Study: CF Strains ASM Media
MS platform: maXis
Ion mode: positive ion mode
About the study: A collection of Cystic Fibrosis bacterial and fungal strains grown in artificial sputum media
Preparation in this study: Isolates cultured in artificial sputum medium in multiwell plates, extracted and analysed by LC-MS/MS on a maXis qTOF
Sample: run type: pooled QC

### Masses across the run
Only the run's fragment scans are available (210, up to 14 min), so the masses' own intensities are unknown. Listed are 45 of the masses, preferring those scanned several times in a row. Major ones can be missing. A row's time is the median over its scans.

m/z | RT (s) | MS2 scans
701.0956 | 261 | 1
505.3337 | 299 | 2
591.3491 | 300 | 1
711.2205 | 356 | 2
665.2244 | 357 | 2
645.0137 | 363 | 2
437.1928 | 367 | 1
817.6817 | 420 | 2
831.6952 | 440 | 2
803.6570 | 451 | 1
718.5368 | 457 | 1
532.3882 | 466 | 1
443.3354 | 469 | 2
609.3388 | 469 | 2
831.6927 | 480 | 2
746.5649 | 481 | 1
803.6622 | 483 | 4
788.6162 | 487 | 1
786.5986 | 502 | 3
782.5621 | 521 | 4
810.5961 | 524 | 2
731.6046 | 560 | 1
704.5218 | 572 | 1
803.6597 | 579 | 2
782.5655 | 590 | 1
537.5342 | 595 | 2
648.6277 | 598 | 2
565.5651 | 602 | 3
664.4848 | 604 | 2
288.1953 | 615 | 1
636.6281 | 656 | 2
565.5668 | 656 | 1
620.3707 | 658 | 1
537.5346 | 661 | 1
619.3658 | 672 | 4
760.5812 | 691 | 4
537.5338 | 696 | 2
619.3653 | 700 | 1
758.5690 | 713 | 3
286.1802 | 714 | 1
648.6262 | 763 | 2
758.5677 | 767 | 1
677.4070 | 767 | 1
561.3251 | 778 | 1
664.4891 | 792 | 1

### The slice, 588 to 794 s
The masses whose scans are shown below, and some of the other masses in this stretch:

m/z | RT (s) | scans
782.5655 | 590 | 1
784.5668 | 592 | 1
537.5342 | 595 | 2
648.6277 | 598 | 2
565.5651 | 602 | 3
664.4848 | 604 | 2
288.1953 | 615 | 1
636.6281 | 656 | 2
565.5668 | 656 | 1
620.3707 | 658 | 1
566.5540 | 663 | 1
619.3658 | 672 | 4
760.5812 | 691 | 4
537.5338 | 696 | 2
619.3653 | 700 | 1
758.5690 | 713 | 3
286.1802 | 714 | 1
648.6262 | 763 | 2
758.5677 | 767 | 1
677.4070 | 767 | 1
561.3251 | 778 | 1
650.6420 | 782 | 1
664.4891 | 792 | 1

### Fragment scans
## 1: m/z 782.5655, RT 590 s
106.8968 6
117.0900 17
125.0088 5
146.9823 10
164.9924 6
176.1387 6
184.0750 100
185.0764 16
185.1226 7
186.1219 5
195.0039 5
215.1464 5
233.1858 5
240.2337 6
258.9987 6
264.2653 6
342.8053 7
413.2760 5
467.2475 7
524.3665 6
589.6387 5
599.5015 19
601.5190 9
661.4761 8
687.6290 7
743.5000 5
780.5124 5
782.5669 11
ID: C44H81NO8P+; most likely C44H80NO8P as [M+H]+. No structure assigned. (p = 0.79). Likely class: Glycerophospholipids.
Peak assignments:
782.5669: C44H81NO8P+ (precursor)
661.4761: C36H70O8P+
601.5190: C39H69O4+
599.5015: C39H67O4+
258.9987: C9H8O7P+
240.2337: C15H30NO+
195.0039: C5H8O6P+
117.0900: C6H13O2+

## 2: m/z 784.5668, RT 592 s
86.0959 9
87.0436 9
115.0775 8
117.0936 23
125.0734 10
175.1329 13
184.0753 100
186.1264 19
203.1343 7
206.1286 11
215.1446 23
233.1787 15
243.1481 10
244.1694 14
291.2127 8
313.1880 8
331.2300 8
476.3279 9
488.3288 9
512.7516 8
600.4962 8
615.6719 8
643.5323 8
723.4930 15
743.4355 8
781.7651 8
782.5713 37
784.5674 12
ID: Likely arachidonoyl monothiophosphatidylcholine, CCCCCC=CCC=CCC=CCC=CCCCC(=O)SC(COCCCCCCCCCCCCCCCC)COP(=O)(O)OCC[N+](C)(C)C or a close isomer (C44H83NO6PS, [M]+). This scan alone may not settle the call. (p = 0.76).
Peak assignments:
784.5674: C44H83NO6PS+ (precursor)
488.3288: C26H51NO3PS+
476.3279: C28H47NO3P+
331.2300: C18H35O3S+
244.1694: C16H22NO+
215.1446: C15H19O+
186.1264: C13H16N+
184.0753: C12H10NO+
175.1329: C9H19O3+
87.0436: C4H7O2+
86.0959: C5H12N+

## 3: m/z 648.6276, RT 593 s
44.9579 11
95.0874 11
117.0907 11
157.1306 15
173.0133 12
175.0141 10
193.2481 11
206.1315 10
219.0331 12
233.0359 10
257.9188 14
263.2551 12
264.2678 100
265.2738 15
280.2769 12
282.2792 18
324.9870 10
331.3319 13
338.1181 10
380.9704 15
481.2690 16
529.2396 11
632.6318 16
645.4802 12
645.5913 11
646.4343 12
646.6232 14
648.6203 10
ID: Cer 18:1;O2/24:1, C42H81NO3, [M+H]+; ceramide by its class-specific fragments.
Peak assignments:
282.2792: C18H36NO+
264.2678: C18H34N+
117.0907: C6H13O2+

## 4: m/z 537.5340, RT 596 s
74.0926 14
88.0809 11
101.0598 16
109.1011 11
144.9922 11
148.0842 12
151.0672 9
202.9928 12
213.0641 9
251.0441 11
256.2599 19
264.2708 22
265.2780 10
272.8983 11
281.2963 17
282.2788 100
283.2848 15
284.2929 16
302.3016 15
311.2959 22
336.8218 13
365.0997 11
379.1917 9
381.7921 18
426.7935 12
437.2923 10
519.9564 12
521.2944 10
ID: Ion formula probably C34H69N2O2+. This scan alone may not settle the call.

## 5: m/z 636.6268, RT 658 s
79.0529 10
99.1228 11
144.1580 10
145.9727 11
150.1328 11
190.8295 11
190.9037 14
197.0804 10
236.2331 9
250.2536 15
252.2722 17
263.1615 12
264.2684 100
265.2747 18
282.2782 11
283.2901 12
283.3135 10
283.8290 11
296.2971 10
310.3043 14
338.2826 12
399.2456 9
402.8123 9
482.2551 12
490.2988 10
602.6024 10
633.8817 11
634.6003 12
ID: Level 3: Cer 18:1;O2/23:0 | C41H81NO3 | [M+H]+.
Peak assignments:
296.2971: C19H38NO+
282.2782: C18H36NO+
264.2684: C18H34N+
250.2536: C17H32N+
79.0529: C6H7+

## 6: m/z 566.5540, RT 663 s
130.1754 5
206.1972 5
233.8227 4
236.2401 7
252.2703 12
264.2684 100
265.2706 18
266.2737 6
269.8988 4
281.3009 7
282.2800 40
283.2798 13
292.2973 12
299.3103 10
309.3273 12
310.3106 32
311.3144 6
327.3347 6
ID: Fragments are those of a ceramide. Mass fits Cer 18:1;O2/18:0, C36H71NO3, as [M+H]+. Double-bond positions are not determined.
Peak assignments:
310.3106: C20H40NO+
282.2800: C18H36NO+
264.2684: C18H34N+
252.2703: C17H34N+

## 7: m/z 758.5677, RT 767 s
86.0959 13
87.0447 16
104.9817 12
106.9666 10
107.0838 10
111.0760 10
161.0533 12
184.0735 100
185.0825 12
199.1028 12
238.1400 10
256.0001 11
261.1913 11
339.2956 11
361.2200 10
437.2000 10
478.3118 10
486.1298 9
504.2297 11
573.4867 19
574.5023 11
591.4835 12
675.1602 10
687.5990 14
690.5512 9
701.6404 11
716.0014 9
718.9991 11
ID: [M+H]+ of PC 34:2, C42H80NO8P (rule-based lipid annotation).
Peak assignments:
573.4867: C37H65O4+
185.0825: C9H13O4+
184.0735: C5H15NO4P+
104.9817: C2HO5+
87.0447: C4H7O2+
86.0959: C5H12N+

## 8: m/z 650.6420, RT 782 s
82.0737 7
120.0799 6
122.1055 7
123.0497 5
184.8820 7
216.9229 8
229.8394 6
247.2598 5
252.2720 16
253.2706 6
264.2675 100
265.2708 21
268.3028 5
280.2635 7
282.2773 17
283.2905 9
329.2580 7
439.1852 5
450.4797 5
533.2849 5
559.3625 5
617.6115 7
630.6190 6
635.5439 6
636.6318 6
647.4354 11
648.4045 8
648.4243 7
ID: Fragments are those of a ceramide. Mass fits Cer 18:1;O2/24:0, C42H83NO3, as [M+H]+.
Peak assignments:
636.6318: C41H82NO3+ loss of CH2
282.2773: C18H36NO+
280.2635: C18H34NO+
264.2675: C18H34N+
120.0799: C8H10N+

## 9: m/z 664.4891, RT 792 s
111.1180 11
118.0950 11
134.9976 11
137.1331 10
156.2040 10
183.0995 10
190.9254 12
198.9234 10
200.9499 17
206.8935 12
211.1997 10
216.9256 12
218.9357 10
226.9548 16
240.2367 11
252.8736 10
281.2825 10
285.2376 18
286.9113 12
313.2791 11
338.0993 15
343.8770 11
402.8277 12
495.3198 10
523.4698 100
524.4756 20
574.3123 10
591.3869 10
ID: Fragments are those of a phosphatidylethanolamine. Mass fits PE 30:0, C35H70NO8P, as [M+H]+.
Peak assignments:
523.4698: C33H63O4+
281.2825: C19H37O+
137.1331: C10H17+
111.1180: C8H15+

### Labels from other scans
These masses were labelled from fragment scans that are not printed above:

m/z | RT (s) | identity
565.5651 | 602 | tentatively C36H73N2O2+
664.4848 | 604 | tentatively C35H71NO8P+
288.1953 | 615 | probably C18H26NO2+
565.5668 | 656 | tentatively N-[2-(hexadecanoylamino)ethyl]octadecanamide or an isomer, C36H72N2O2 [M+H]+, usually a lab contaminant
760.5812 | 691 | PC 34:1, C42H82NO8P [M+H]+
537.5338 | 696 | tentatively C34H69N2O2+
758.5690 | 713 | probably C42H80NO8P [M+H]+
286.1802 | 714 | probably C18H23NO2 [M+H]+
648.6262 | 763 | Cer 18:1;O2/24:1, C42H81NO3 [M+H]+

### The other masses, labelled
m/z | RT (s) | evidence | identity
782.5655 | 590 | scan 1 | probably C44H80NO8P [M+H]+
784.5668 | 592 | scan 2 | likely arachidonoyl monothiophosphatidylcholine or an isomer, C44H83NO6PS [M]+
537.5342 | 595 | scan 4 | tentatively C34H69N2O2+
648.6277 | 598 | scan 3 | Cer 18:1;O2/24:1, C42H81NO3 [M+H]+
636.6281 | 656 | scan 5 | Cer 18:1;O2/23:0, C41H81NO3 [M+H]+
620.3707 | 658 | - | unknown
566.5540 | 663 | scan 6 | Cer 18:1;O2/18:0, C36H71NO3 [M+H]+
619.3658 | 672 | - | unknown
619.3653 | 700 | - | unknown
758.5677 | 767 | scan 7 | PC 34:2, C42H80NO8P [M+H]+
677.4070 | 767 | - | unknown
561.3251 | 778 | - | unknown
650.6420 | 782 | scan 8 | Cer 18:1;O2/24:0, C42H83NO3 [M+H]+
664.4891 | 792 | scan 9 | PE 30:0, C35H70NO8P [M+H]+